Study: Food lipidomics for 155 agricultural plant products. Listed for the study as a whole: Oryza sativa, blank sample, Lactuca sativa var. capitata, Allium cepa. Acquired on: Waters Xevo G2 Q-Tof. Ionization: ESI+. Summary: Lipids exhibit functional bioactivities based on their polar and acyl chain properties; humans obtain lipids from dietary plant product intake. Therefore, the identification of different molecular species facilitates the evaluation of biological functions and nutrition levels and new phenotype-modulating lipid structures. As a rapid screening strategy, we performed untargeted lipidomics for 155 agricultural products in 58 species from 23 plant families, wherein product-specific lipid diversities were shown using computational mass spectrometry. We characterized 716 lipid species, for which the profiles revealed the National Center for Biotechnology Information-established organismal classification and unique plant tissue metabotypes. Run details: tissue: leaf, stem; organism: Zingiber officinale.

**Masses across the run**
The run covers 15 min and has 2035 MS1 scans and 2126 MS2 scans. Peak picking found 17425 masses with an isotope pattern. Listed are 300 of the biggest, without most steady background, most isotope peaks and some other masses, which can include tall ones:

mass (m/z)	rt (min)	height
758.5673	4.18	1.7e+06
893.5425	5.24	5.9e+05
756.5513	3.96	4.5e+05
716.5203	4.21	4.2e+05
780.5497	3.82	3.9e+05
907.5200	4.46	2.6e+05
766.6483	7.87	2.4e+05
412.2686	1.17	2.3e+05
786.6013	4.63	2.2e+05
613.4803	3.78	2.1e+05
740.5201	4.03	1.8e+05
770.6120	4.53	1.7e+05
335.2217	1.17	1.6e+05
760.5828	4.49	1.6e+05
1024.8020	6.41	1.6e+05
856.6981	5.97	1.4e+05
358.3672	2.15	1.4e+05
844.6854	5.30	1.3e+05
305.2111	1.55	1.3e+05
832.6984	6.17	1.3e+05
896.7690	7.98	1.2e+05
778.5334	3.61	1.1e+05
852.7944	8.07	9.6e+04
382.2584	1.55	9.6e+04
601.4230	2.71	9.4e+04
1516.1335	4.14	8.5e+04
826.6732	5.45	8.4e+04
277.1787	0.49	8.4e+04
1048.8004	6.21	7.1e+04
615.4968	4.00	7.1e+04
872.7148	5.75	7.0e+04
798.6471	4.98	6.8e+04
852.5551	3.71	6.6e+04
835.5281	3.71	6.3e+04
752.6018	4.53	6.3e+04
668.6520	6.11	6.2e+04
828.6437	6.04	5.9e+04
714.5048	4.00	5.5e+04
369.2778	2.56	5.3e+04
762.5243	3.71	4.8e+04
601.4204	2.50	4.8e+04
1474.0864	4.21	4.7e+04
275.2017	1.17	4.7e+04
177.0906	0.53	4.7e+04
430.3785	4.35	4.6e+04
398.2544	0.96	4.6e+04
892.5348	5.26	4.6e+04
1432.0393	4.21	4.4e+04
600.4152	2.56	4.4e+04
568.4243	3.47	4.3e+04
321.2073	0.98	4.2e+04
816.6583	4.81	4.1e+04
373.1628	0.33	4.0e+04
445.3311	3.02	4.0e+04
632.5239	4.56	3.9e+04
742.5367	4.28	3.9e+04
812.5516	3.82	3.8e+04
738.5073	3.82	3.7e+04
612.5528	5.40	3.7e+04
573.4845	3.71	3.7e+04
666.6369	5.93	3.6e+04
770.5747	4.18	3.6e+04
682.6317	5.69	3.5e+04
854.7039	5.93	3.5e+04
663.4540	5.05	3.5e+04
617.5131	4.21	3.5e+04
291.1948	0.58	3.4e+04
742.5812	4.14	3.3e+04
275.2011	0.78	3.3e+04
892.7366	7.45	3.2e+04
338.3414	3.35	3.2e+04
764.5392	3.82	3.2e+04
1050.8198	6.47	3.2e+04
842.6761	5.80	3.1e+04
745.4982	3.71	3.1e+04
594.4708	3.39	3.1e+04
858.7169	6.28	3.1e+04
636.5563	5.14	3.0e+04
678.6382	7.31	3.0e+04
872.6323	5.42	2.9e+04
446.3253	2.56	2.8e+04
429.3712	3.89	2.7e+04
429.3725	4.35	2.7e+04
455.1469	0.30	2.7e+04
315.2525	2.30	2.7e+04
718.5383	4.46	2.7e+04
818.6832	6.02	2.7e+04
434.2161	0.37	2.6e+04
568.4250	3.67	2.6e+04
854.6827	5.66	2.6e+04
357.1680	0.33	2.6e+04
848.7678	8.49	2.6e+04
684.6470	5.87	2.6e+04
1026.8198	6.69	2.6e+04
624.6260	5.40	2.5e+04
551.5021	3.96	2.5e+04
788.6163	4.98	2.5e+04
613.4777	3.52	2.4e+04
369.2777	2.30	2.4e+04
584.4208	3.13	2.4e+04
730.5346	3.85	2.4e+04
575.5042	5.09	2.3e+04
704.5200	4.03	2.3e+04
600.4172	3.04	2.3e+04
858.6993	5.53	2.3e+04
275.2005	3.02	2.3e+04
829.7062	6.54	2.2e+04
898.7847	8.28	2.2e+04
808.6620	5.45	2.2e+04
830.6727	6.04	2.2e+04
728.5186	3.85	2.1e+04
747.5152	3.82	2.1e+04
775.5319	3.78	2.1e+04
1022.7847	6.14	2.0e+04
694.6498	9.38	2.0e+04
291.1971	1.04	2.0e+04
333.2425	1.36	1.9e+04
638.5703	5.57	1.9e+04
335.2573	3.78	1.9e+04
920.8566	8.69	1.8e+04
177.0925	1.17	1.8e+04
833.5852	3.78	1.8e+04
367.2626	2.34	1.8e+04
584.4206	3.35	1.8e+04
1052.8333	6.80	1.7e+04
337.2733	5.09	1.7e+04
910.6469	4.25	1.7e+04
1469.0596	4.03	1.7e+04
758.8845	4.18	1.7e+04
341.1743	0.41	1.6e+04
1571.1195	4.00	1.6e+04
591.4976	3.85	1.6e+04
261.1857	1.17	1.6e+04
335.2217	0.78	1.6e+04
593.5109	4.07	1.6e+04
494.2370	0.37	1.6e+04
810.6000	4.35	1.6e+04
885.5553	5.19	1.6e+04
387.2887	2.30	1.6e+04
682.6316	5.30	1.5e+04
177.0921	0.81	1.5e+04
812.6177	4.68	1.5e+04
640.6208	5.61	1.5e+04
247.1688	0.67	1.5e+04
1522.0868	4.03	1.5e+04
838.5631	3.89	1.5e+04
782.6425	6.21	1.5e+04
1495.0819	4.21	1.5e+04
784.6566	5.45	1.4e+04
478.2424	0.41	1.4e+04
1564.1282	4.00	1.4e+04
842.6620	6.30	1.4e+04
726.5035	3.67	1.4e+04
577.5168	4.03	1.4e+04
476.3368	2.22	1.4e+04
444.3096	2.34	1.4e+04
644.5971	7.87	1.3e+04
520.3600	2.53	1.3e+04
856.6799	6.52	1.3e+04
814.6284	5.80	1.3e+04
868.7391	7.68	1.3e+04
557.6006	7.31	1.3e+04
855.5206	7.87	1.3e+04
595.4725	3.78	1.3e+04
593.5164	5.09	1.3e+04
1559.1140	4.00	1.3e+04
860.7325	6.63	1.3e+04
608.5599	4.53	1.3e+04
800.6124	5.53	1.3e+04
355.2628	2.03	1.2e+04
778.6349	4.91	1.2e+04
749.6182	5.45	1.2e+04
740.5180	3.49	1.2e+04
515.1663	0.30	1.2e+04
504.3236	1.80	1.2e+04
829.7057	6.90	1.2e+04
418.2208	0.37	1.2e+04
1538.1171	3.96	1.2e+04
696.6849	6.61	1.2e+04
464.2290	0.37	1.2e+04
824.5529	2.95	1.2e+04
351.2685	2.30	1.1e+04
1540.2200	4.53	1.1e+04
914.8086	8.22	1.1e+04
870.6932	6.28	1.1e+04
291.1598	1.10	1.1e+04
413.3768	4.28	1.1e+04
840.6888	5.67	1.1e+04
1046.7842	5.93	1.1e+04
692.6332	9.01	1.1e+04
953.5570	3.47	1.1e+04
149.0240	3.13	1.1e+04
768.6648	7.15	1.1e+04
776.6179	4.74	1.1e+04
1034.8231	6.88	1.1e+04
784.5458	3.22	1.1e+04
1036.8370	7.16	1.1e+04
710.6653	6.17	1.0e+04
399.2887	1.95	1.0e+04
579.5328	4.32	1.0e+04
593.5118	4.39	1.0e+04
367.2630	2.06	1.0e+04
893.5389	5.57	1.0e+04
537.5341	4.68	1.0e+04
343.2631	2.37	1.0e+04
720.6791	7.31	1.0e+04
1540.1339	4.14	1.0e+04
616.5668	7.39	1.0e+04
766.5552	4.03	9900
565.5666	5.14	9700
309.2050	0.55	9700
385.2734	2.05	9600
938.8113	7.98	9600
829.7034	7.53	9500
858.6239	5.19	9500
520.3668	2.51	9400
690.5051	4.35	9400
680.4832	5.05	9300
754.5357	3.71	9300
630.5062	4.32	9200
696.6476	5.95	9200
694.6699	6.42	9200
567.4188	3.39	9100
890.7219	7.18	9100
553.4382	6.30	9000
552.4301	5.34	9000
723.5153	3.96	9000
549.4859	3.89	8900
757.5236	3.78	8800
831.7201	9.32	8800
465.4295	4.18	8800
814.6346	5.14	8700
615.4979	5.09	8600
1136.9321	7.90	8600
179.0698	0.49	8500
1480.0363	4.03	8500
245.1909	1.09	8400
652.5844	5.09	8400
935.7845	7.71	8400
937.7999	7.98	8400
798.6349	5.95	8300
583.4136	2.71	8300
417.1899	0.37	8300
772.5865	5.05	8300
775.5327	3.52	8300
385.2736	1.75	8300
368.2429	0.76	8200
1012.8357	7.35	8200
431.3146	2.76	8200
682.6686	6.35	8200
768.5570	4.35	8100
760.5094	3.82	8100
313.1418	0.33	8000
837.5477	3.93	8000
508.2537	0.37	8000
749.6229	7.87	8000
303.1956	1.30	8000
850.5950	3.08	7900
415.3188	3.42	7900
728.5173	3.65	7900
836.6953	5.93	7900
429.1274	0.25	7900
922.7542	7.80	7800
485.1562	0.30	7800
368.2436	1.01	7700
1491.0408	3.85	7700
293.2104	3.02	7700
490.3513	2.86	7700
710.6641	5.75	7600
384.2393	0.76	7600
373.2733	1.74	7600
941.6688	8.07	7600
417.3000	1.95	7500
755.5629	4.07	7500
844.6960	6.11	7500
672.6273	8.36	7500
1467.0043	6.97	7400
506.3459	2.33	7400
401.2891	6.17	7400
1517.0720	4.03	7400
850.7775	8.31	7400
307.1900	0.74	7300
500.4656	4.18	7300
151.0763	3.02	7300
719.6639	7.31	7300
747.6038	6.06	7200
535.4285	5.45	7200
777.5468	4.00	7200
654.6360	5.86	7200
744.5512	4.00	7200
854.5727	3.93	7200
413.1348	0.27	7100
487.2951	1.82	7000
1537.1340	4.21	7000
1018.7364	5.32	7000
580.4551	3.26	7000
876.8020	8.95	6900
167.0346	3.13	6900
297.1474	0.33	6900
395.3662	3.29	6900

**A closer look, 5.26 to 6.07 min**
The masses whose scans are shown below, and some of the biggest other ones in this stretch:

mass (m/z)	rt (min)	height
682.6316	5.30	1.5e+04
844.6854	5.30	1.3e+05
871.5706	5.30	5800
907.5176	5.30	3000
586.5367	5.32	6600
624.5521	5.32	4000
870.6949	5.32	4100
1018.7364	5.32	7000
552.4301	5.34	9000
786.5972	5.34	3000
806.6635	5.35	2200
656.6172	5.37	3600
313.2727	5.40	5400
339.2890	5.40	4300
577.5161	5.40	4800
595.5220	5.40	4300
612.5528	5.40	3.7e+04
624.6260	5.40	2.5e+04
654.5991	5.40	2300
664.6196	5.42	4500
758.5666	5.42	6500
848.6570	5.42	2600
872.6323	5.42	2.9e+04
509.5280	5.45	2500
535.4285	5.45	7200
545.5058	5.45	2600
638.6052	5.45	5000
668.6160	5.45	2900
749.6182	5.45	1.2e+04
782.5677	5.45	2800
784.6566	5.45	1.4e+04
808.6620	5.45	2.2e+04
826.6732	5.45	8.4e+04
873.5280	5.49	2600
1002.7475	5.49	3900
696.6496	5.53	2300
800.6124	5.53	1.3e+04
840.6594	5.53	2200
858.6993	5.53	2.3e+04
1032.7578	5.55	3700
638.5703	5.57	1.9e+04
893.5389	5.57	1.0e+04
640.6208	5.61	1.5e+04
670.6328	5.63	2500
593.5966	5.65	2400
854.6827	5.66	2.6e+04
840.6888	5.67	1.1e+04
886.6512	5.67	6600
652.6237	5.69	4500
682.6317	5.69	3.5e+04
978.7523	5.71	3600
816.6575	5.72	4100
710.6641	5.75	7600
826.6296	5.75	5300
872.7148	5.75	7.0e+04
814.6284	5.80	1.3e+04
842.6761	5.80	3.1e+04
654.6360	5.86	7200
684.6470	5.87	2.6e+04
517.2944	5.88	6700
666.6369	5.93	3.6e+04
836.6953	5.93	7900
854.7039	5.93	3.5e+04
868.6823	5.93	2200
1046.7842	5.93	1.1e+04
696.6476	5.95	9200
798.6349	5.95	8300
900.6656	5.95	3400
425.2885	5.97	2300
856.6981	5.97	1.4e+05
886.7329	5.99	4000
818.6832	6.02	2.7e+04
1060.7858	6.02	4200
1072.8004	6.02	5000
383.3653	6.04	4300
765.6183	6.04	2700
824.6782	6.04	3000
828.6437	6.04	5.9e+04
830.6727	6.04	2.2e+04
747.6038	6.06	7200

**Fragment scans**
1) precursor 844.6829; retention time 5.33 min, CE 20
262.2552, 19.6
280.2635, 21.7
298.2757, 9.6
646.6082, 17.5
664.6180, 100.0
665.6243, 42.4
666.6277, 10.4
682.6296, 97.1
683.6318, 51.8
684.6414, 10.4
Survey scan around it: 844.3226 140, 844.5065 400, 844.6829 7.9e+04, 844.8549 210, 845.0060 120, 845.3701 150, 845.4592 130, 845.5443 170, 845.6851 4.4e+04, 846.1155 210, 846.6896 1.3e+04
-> C48H94NO10+; most likely C48H93NO10 as [M+H]+. No structure assigned. Confidence 0.97. Likely class: Sphingolipids.
Peak assignments:
m/z 684.6414 C46H84O3+•
m/z 683.6318 C46H83O3+
m/z 682.6296 C46H82O3+•
m/z 664.6180 C46H80O2+•
m/z 646.6082 C46H78O+•
m/z 298.2757 C18H36NO2+
m/z 280.2635 C18H34NO+

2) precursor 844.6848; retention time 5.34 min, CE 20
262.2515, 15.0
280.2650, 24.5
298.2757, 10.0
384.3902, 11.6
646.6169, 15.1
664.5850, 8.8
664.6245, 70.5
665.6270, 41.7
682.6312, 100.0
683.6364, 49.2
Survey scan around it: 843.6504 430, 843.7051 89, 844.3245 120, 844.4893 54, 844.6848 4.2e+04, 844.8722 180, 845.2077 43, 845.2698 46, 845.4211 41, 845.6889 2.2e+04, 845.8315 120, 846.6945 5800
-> C48H94NO10+; most likely C48H93NO10 as [M+H]+. No structure assigned. Confidence 0.96. Likely class: Sphingolipids.
Peak assignments:
m/z 682.6312 C42H84NO5+
m/z 665.6270 C46H81O2+
m/z 664.6245 C42H82NO4+
m/z 664.5850 C41H78NO5+
m/z 646.6169 C42H80NO3+
m/z 298.2757 C18H36NO2+
m/z 280.2650 C18H34NO+
m/z 262.2515 C18H32N+

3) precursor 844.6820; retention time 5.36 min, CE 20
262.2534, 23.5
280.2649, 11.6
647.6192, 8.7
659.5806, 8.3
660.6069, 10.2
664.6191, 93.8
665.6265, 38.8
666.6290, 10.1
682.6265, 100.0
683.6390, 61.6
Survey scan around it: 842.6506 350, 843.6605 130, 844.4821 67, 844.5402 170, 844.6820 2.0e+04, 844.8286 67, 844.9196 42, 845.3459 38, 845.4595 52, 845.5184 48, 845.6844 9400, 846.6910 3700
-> C48H94NO10+; most likely C48H93NO10 as [M+H]+. No structure assigned. Confidence 0.94. Likely class: Sphingolipids.
Peak assignments:
m/z 682.6265 C46H82O3+•
m/z 665.6265 C46H81O2+
m/z 664.6191 C46H80O2+•
m/z 660.6069 C43H80O4+•
m/z 659.5806 C39H79O7+
m/z 280.2649 C18H34NO+
m/z 262.2534 C18H32N+

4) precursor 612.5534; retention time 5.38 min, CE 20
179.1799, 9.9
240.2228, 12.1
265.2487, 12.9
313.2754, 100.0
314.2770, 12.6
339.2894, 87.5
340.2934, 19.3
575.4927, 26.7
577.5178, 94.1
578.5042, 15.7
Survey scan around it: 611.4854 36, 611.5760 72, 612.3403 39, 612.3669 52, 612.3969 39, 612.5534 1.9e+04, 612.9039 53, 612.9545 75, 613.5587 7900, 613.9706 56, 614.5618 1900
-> Fragments are those of a diacylglycerol. Mass fits DG 16:0_18:1, C37H70O5, as [M+NH4]+.
Peak assignments:
m/z 577.5178 C37H69O4+ (loss of H2O + NH3)
m/z 339.2894 C21H39O3+
m/z 313.2754 C19H37O3+
m/z 179.1799 C13H23+

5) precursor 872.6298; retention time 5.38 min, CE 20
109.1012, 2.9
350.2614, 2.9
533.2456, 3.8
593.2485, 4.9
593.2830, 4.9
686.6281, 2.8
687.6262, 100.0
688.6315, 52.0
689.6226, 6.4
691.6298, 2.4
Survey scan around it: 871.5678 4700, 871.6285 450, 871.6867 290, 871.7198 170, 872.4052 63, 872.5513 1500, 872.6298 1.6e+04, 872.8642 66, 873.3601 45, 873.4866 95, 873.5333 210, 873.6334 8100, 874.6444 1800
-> Composition C48H91NO10P+; not identified further. Confidence 0.99. Likely class: Glycerophospholipids.
Peak assignments:
m/z 689.6226 C41H86O5P+
m/z 687.6262 C45H83O4+

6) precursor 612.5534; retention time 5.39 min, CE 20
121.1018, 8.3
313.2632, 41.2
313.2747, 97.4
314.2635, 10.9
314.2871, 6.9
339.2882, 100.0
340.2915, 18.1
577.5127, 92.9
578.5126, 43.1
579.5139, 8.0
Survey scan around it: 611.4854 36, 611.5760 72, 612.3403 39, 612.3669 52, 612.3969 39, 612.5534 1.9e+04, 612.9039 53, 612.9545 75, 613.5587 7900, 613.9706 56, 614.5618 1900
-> Composition C37H74NO5+; not identified further. Confidence 1.00. Likely class: Glycerolipids.
Peak assignments:
m/z 578.5126 C36H68NO4+
m/z 339.2882 C21H39O3+
m/z 313.2747 C19H37O3+
m/z 121.1018 C9H13+

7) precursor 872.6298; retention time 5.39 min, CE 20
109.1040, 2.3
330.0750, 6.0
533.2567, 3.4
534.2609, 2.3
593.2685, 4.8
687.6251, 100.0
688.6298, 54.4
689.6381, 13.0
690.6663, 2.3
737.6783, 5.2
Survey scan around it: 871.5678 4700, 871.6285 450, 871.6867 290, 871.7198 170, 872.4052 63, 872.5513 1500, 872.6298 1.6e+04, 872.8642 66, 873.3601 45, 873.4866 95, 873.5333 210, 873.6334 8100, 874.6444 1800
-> Composition C48H91NO10P+; not identified further. Confidence 0.99. Likely class: Glycerophospholipids.

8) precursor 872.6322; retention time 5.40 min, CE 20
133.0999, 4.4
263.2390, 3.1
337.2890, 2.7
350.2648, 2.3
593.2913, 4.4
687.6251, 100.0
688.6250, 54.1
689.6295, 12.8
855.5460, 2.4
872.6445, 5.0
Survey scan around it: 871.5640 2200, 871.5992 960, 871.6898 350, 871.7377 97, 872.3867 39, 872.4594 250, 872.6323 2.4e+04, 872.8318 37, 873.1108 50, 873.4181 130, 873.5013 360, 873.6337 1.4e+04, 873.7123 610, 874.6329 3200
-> Fragments are those of a phosphatidylserine. Mass fits PS 42:2, C48H90NO10P, as [M+H]+.
Peak assignments:
m/z 872.6445 C48H91NO10P+ precursor
m/z 688.6250 C44H82NO4+

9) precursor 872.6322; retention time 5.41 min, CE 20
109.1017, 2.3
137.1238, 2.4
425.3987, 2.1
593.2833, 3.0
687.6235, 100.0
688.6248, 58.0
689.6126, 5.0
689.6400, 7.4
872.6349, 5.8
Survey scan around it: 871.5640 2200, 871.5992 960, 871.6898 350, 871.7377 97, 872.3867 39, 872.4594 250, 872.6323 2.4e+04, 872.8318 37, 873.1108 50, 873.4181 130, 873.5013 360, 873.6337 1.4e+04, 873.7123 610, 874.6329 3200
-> Level 3: PS 42:2 | C48H90NO10P | [M+H]+. Sum composition; the individual chains are not resolved.
Peak assignments:
m/z 872.6349 C48H91NO10P+ precursor
m/z 688.6248 C44H82NO4+

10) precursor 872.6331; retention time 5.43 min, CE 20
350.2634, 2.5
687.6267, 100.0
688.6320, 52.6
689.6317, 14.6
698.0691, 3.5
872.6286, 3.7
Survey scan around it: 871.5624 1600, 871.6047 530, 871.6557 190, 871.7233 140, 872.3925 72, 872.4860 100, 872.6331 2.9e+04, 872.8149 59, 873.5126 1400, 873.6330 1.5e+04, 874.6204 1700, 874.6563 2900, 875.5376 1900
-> Lipid: PS 42:2 (C48H90NO10P, [M+H]+).
Peak assignments:
m/z 872.6286 C48H91NO10P+ precursor
m/z 687.6267 C45H83O4+

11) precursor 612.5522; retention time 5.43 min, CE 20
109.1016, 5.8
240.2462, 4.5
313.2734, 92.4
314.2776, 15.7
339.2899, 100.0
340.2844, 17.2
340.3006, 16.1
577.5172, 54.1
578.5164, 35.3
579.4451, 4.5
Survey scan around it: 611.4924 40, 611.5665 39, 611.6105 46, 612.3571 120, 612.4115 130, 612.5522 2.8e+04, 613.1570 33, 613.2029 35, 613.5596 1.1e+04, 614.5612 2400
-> Composition C37H74NO5+; not identified further. Confidence 1.00. Likely class: Glycerolipids.
Peak assignments:
m/z 578.5164 C36H68NO4+
m/z 577.5172 C37H69O4+ (loss of H2O + NH3)
m/z 340.2844 C20H38NO3+
m/z 339.2899 C21H39O3+
m/z 313.2734 C19H37O3+
m/z 109.1016 C8H13+

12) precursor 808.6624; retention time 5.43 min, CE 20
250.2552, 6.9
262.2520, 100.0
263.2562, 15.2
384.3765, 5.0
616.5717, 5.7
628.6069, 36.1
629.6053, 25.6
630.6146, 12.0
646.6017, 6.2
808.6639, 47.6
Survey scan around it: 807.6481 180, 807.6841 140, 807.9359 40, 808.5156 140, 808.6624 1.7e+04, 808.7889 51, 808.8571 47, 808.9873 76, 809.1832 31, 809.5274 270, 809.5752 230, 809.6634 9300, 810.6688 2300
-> Composition C48H90NO8+; not identified further. Confidence 0.99. Likely class: Sphingolipids.
Peak assignments:
m/z 808.6639 C48H90NO8+ precursor
m/z 646.6017 C38H80NO6+
m/z 630.6146 C42H80NO2+
m/z 628.6069 C42H78NO2+
m/z 262.2520 C18H32N+

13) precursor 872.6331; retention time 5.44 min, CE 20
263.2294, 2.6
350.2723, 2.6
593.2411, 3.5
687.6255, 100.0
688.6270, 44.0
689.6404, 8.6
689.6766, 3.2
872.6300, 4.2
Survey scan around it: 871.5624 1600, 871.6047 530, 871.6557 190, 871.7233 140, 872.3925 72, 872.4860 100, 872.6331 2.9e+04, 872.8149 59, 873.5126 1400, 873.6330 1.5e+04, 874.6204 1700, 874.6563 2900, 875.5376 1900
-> Lipid: PS 42:2 (C48H90NO10P, [M+H]+). Only the total of carbons and double bonds is known.
Peak assignments:
m/z 872.6300 C48H91NO10P+ precursor
m/z 687.6255 C45H83O4+

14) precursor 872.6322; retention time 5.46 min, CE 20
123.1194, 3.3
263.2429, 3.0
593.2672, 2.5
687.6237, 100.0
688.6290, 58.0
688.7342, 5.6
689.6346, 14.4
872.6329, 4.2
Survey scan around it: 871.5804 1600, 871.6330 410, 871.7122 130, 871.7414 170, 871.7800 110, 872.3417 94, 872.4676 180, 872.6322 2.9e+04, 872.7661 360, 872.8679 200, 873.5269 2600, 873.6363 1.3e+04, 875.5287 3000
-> [M+H]+ of PS 42:2, C48H90NO10P (rule-based lipid annotation). Sum composition; the individual chains are not resolved.

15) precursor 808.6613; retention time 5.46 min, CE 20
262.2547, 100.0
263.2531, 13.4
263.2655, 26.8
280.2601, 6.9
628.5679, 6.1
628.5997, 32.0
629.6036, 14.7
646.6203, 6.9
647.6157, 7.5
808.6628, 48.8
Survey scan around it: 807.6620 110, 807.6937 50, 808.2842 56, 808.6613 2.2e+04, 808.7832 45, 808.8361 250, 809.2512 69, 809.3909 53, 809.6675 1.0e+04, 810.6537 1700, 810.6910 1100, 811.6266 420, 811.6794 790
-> Composition C48H90NO8+; not identified further. Confidence 0.99. Likely class: Sphingolipids.
Peak assignments:
m/z 808.6628 C48H90NO8+ precursor
m/z 647.6157 C46H79O+
m/z 628.5679 C41H74NO3+
m/z 262.2547 C18H32N+

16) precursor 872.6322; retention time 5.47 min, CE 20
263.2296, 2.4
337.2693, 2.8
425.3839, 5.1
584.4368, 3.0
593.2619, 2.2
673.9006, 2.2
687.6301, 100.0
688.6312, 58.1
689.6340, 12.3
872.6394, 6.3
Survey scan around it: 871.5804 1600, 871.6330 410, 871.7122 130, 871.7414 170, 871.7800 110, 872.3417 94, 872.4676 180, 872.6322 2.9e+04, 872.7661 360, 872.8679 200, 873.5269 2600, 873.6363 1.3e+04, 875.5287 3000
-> Level 3: PS 42:2 | C48H90NO10P | [M+H]+. Only the total of carbons and double bonds is known.
Peak assignments:
m/z 872.6394 C48H91NO10P+ precursor
m/z 687.6301 C45H83O4+

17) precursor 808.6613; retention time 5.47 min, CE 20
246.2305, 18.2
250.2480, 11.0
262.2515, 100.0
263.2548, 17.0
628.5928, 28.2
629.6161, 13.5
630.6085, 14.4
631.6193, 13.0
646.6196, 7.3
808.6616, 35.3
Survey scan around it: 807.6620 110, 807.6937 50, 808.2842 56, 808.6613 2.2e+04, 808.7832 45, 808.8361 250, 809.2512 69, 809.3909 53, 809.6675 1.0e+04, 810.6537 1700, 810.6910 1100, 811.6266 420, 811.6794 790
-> C48H90NO8+; most likely C48H89NO8 as [M+H]+. No structure assigned. Confidence 0.90. Likely class: Sphingolipids.
Peak assignments:
m/z 808.6616 C48H90NO8+ precursor
m/z 631.6193 C46H79+
m/z 630.6085 C46H78+•
m/z 628.5928 C46H76+•
m/z 262.2515 C18H32N+

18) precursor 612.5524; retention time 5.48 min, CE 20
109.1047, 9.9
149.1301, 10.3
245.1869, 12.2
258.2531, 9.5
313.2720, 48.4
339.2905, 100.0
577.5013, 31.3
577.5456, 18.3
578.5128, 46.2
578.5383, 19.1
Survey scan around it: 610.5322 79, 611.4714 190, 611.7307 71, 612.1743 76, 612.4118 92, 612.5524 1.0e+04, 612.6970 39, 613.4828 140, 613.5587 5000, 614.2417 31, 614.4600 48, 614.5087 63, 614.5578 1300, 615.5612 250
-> Composition C37H74NO5+; not identified further. Confidence 1.00. Likely class: Glycerolipids.
Peak assignments:
m/z 578.5128 C36H68NO4+
m/z 339.2905 C21H39O3+
m/z 313.2720 C19H37O3+

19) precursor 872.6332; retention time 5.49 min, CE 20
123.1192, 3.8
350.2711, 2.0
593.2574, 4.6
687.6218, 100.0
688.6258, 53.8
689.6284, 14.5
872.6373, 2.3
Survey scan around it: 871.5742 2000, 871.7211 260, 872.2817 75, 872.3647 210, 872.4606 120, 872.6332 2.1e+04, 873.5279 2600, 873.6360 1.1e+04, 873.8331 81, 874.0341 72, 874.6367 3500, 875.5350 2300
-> C48H91NO10P+; most likely C48H90NO10P as [M+H]+. No structure assigned. Confidence 0.99. Likely class: Glycerophospholipids.
Peak assignments:
m/z 872.6373 C48H91NO10P+ precursor
m/z 688.6258 C44H82NO4+

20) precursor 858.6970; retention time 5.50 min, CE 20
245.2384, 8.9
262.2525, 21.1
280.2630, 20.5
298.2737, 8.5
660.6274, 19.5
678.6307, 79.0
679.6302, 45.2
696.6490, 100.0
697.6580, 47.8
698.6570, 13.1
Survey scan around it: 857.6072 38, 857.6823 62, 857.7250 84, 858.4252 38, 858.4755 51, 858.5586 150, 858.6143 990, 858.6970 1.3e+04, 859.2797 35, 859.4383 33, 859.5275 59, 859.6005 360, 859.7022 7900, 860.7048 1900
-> C49H96NO10+; most likely C49H95NO10 as [M+H]+. No structure assigned. Confidence 0.92. Likely class: Sphingolipids.
Peak assignments:
m/z 698.6570 C47H86O3+•
m/z 696.6490 C43H86NO5+
m/z 679.6302 C46H81NO2+•
m/z 678.6307 C47H82O2+•
m/z 660.6274 C43H82NO3+
m/z 298.2737 C18H36NO2+
m/z 280.2630 C18H34NO+
m/z 262.2525 C18H32N+

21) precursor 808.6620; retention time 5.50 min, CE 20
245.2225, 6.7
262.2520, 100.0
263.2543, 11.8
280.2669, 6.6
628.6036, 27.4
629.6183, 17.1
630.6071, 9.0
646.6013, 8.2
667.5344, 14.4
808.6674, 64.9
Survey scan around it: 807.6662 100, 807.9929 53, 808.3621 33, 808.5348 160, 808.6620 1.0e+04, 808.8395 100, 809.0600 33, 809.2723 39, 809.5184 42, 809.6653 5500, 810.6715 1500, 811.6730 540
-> C48H90NO8+; most likely C48H89NO8 as [M+H]+. No structure assigned. Confidence 0.92. Likely class: Sphingolipids.
Peak assignments:
m/z 808.6674 C48H90NO8+ precursor
m/z 667.5344 C39H73NO7+•
m/z 646.6013 C38H80NO6+
m/z 630.6071 C38H80NO5+
m/z 628.6036 C42H78NO2+
m/z 262.2520 C18H32N+

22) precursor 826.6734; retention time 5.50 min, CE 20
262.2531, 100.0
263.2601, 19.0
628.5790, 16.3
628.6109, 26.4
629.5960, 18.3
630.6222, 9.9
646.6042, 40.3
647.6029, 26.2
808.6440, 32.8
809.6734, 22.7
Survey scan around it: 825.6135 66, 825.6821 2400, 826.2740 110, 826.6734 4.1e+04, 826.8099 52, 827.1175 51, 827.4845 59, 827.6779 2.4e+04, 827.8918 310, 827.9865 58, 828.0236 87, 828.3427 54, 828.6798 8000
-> C48H92NO9+; most likely C48H91NO9 as [M+H]+. No structure assigned. Confidence 0.90. Likely class: Sphingolipids.
Peak assignments:
m/z 809.6734 C48H91NO8+•
m/z 808.6440 C48H88O9+•
m/z 647.6029 C45H77NO+•
m/z 646.6042 C46H78O+•
m/z 630.6222 C42H80NO2+
m/z 628.5790 C42H76O3+•
m/z 262.2531 C18H32N+

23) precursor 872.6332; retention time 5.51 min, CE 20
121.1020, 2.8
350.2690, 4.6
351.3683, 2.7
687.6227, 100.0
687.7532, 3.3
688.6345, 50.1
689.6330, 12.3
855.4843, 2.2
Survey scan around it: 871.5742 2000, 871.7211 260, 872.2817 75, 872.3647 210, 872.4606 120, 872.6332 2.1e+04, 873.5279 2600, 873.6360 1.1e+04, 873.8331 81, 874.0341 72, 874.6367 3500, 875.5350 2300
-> phosphatidylserine; PS 42:2; C48H90NO10P; [M+H]+. Sum composition; the individual chains are not resolved.
Peak assignments:
m/z 688.6345 C41H87NO4P+
m/z 350.2690 C21H36NO3+

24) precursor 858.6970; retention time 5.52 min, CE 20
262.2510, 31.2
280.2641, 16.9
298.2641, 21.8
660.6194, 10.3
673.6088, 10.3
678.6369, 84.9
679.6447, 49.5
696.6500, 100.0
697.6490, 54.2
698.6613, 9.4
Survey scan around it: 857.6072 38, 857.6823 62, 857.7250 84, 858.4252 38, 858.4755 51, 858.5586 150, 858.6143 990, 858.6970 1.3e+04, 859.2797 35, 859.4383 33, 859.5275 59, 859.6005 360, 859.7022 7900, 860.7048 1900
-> C49H96NO10+; most likely C49H95NO10 as [M+H]+. No structure assigned. Confidence 0.95. Likely class: Sphingolipids.
Peak assignments:
m/z 698.6613 C43H88NO5+
m/z 697.6490 C47H85O3+
m/z 696.6500 C43H86NO5+
m/z 678.6369 C43H84NO4+
m/z 660.6194 C47H80O+•
m/z 298.2641 C22H34+•
m/z 280.2641 C18H34NO+

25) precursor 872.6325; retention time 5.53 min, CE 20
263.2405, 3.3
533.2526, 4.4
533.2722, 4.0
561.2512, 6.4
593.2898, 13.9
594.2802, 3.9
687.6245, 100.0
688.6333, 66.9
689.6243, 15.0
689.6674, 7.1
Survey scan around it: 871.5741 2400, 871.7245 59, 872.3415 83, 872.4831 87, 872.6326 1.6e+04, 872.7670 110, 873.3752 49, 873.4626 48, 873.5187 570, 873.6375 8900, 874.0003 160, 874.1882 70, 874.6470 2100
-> [M+H]+ of PS 42:2, C48H90NO10P (rule-based lipid annotation). Only the total of carbons and double bonds is known.
Peak assignments:
m/z 688.6333 C41H87NO4P+
m/z 533.2526 C25H42O10P+

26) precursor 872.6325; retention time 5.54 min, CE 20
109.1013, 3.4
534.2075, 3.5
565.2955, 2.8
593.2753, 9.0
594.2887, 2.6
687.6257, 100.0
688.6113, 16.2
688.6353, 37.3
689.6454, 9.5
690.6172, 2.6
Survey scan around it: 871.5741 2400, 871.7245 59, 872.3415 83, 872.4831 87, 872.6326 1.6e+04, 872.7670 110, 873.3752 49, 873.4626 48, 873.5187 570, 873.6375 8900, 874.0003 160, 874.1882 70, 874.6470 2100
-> phosphatidylserine; PS 42:2; C48H90NO10P; [M+H]+.
Peak assignments:
m/z 689.6454 C45H85O4+
m/z 688.6353 C41H87NO4P+
m/z 687.6257 C45H83O4+

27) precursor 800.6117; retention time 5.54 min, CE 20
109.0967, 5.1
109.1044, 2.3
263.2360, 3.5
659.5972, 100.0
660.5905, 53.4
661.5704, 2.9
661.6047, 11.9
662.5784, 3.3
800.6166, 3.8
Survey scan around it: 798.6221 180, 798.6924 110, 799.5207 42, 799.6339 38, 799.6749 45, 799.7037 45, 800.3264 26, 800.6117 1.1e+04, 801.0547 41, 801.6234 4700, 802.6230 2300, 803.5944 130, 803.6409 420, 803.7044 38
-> Fragments are those of a phosphatidylethanolamine. Mass fits PE 40:2, C45H86NO8P, as [M+H]+. Sum composition; the individual chains are not resolved.
Peak assignments:
m/z 800.6166 C45H87NO8P+ precursor
m/z 660.5905 C42H78NO4+
m/z 659.5972 C43H79O4+

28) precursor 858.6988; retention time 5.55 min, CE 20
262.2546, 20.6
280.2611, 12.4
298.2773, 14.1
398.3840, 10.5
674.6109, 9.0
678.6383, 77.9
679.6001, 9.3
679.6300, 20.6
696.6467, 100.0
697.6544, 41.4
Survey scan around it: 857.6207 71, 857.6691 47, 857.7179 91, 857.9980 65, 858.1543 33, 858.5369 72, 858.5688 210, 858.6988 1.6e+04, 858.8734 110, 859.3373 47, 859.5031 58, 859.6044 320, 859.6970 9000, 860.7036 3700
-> C49H96NO10+; most likely C49H95NO10 as [M+H]+. No structure assigned. Confidence 0.92. Likely class: Sphingolipids.
Peak assignments:
m/z 696.6467 C43H86NO5+
m/z 679.6300 C46H81NO2+•
m/z 679.6001 C46H79O3+
m/z 678.6383 C43H84NO4+
m/z 262.2546 C18H32N+

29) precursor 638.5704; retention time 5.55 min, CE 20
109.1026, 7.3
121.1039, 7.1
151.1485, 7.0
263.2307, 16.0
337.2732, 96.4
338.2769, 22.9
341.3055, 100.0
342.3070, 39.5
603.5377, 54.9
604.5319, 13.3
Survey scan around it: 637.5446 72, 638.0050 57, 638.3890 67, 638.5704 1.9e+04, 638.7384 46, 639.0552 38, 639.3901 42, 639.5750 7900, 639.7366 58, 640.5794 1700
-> [M+NH4]+ of DG 18:0_18:2, C39H72O5 (rule-based lipid annotation). Chain lengths come from the fragments; sn-positions and double-bond positions are open.
Peak assignments:
m/z 604.5319 C38H70NO4+
m/z 603.5377 C39H71O4+ (loss of H2O + NH3)
m/z 341.3055 C21H41O3+
m/z 337.2732 C21H37O3+
m/z 151.1485 C11H19+

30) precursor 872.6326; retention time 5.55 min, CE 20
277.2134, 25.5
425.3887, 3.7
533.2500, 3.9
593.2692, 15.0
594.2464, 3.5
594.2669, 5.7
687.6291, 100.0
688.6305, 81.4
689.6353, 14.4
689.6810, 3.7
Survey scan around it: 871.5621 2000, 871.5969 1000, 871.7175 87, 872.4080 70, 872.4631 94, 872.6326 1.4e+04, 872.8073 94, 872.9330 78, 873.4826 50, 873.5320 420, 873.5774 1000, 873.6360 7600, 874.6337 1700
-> Fragments are those of a phosphatidylserine. Mass fits PS 42:2, C48H90NO10P, as [M+H]+. Only the total of carbons and double bonds is known.
Peak assignments:
m/z 687.6291 C45H83O4+

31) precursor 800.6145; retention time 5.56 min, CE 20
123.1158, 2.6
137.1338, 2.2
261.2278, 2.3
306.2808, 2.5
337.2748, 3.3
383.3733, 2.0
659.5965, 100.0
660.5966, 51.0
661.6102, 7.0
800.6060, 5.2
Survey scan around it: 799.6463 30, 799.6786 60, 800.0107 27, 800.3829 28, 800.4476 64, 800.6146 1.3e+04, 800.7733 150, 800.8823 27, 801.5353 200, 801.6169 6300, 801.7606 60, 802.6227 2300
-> phosphatidylethanolamine; PE 40:2; C45H86NO8P; [M+H]+. Sum composition; the individual chains are not resolved.
Peak assignments:
m/z 661.6102 C43H81O4+
m/z 659.5965 C43H79O4+

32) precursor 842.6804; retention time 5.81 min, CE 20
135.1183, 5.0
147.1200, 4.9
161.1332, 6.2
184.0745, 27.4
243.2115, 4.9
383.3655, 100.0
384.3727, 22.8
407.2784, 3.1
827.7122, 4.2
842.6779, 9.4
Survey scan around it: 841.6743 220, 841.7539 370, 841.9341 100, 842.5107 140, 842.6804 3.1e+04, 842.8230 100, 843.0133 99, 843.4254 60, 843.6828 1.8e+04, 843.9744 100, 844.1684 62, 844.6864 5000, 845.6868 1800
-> Composition C52H92NO7+; not identified further. Confidence 0.97. Likely class: Steroids and steroid derivatives.
Peak assignments:
m/z 842.6779 C52H92NO7+ precursor
m/z 384.3727 C28H48+•
m/z 383.3655 C28H47+
m/z 243.2115 C18H27+
m/z 161.1332 C12H17+

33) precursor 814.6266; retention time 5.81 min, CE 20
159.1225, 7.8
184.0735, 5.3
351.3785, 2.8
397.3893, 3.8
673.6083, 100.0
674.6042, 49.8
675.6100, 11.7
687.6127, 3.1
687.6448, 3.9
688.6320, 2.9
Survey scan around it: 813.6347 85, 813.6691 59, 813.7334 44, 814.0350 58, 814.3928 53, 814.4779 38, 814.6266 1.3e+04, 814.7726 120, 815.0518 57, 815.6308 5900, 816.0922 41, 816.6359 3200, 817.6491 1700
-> Composition C46H89NO8P+; not identified further. Confidence 0.94. Likely class: Glycerophospholipids.
Peak assignments:
m/z 184.0735 C5H15NO4P+

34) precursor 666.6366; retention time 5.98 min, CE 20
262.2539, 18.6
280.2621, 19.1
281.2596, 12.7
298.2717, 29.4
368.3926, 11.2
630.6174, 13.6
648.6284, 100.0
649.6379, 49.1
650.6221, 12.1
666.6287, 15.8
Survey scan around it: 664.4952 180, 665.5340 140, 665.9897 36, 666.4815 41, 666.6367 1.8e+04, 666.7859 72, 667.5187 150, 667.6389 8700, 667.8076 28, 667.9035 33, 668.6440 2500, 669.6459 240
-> Composition C42H84NO4+; not identified further. Confidence 1.00. Likely class: Sphingolipids.
Peak assignments:
m/z 648.6284 C42H82NO3+ (loss of H2O)
m/z 630.6174 C42H80NO2+ (loss of 2 H2O)
m/z 280.2621 C18H34NO+
m/z 262.2539 C18H32N+

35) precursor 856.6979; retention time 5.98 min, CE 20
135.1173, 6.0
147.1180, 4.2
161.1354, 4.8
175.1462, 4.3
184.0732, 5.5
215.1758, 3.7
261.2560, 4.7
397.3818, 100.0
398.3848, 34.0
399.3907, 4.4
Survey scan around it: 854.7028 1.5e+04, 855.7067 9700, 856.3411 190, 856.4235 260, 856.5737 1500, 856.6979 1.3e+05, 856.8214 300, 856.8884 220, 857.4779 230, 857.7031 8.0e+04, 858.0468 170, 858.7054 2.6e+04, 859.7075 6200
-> Lipid *OCC1OC(OC2CCC3(C)C(=CCC4C3CCC3(C)C(C(C)CCC(CC)C(C)C)CCC43)C2)C(O)C(O)C1O with * = one 18:2 acyl chain (C53H90O7, [M+NH4]+), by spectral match.
Peak assignments:
m/z 397.3818 C29H49+
m/z 135.1173 C10H15+

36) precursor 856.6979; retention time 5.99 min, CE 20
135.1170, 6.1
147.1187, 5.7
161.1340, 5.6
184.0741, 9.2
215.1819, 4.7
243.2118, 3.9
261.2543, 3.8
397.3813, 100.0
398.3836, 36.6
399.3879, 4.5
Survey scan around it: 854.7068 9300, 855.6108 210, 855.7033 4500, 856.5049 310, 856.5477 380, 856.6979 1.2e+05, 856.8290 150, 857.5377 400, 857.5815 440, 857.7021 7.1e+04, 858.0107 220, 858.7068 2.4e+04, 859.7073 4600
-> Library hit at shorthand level: *OCC1OC(OC2CCC3(C)C(=CCC4C3CCC3(C)C(C(C)CCC(CC)C(C)C)CCC43)C2)C(O)C(O)C1O with * = one 18:2 acyl chain | C53H90O7 | [M+NH4]+. Double-bond position and branching are not determined.
Peak assignments:
m/z 397.3813 C29H49+
m/z 243.2118 C18H27+
m/z 135.1170 C10H15+

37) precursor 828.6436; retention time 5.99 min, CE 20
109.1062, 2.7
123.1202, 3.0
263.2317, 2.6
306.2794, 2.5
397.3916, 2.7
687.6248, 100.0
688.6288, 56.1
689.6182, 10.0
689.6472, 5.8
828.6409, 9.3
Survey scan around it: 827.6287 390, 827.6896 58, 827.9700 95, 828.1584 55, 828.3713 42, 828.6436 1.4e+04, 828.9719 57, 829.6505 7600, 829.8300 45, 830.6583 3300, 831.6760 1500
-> Lipid: PE 42:2 (C47H90NO8P, [M+H]+). Only the total of carbons and double bonds is known.
Peak assignments:
m/z 828.6409 C47H91NO8P+ precursor
m/z 689.6472 C45H85O4+
m/z 689.6182 C41H86O5P+
m/z 687.6248 C45H83O4+

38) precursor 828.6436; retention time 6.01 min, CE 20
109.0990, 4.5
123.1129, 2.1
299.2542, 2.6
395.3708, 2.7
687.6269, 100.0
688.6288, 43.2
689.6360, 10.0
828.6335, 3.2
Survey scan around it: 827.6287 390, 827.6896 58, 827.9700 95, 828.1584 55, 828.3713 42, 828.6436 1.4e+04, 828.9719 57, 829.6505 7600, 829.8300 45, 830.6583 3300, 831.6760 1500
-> [M+H]+ of PE 42:2, C47H90NO8P (rule-based lipid annotation). Only the total of carbons and double bonds is known.
Peak assignments:
m/z 687.6269 C45H83O4+

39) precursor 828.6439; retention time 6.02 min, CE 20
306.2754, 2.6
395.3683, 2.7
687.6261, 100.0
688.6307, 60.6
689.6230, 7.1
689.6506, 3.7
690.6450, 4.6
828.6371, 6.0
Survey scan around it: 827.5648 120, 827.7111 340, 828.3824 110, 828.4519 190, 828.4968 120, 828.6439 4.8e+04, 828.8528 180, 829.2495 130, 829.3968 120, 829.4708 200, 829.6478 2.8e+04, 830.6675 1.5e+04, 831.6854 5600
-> Fragments are those of a phosphatidylethanolamine. Mass fits PE 42:2, C47H90NO8P, as [M+H]+.
Peak assignments:
m/z 689.6230 C41H86O5P+
m/z 687.6261 C45H83O4+

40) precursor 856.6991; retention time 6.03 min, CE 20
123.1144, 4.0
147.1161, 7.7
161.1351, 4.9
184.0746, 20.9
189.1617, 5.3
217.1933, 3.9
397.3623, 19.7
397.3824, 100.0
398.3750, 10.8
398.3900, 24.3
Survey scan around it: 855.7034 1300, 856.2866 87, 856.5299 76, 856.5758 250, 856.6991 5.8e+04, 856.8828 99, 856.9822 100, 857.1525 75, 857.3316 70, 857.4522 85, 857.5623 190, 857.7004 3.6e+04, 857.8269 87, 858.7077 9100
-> Composition C53H94NO7+; not identified further. Confidence 0.94. Likely class: Steroids and steroid derivatives.
Peak assignments:
m/z 398.3900 C29H50+•
m/z 397.3824 C29H49+
m/z 147.1161 C11H15+

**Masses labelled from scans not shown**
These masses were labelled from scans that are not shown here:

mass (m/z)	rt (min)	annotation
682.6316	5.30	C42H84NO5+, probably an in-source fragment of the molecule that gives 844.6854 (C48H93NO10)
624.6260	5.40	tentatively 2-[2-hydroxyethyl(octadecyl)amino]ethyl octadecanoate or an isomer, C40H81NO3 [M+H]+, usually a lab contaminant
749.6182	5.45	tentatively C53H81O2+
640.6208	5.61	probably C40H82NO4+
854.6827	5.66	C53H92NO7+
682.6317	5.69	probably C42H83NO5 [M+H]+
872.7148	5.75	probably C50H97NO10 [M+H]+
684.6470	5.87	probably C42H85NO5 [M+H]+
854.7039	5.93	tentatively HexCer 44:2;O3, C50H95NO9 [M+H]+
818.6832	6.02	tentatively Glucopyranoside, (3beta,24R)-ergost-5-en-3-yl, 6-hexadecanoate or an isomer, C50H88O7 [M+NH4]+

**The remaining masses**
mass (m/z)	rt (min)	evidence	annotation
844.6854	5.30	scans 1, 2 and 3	probably C48H93NO10 [M+H]+
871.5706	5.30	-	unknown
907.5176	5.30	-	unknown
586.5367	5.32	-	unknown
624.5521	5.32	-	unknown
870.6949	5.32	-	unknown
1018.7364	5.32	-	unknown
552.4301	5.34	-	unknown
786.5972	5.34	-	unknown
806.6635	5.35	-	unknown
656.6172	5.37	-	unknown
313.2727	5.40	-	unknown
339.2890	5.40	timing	probably an in-source fragment of the molecule that gives 612.5528 (DG 16:0_18:1)
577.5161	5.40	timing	probably [M+H-H2O]+ of the molecule that gives 612.5528 (DG 16:0_18:1)
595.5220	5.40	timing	probably [M+H]+ of the molecule that gives 612.5528 (DG 16:0_18:1)
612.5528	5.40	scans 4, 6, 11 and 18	DG 16:0_18:1, C37H70O5 [M+NH4]+
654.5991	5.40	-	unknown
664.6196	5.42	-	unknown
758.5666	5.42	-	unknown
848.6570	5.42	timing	probably [M+Na]+ of the molecule that gives 826.6732 (C48H91NO9)
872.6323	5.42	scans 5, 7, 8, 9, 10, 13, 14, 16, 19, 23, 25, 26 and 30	PS 42:2, C48H90NO10P [M+H]+
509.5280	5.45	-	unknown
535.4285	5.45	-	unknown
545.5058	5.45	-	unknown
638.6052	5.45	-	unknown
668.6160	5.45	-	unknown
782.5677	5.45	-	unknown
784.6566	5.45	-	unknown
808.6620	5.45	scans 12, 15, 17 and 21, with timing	probably [M+H-H2O]+ of the molecule that gives 826.6732 (C48H91NO9)
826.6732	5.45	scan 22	probably C48H91NO9 [M+H]+
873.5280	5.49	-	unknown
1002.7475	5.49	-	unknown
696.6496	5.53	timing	probably an in-source fragment of the molecule that gives 858.6993 (C49H95NO10)
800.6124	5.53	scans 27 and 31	PE 40:2, C45H86NO8P [M+H]+
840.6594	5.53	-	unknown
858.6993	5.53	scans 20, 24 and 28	probably C49H95NO10 [M+H]+
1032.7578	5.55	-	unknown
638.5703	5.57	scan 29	DG 18:0_18:2, C39H72O5 [M+NH4]+
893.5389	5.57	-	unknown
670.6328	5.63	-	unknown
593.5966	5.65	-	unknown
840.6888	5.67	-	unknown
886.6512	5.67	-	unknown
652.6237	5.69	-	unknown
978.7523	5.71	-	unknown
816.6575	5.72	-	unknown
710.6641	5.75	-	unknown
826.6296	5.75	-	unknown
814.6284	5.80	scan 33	C46H89NO8P+
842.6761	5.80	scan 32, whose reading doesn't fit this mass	unknown
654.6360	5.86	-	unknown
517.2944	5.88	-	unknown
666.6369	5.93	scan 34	C42H84NO4+
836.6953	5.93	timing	probably [M+H-H2O]+ of the molecule that gives 854.7039 (tentatively HexCer 44:2;O3)
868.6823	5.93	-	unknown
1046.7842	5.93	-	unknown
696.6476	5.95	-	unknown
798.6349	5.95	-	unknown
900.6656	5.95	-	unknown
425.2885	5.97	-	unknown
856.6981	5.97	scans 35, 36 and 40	probably C53H90O7 [M+NH4]+
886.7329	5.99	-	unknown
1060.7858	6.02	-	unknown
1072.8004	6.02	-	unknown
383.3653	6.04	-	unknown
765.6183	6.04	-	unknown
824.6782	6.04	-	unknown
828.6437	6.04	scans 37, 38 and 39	PE 42:2, C47H90NO8P [M+H]+
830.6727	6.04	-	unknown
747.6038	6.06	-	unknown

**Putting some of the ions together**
- At 5.30 min, 2 masses probably come from one molecule, C48H93NO10: 844.6854 [M+H]+ and 682.6316 fragment.
- At 5.40 min, 4 masses probably come from one molecule, DG 16:0_18:1 (C37H70O5): 612.5528 [M+NH4]+, 595.5220 [M+H]+, 577.5161 [M+H-H2O]+ and 339.2890 fragment.
- At 5.45 min, 3 masses probably come from one molecule, C48H91NO9: 826.6732 [M+H]+, 848.6570 [M+Na]+ and 808.6620 [M+H-H2O]+.
- At 5.53 min, 2 masses probably come from one molecule, C49H95NO10: 858.6993 [M+H]+ and 696.6496 fragment.
- At 5.93 min, 2 masses probably come from one molecule, tentatively HexCer 44:2;O3 (C50H95NO9): 854.7039 [M+H]+ and 836.6953 [M+H-H2O]+.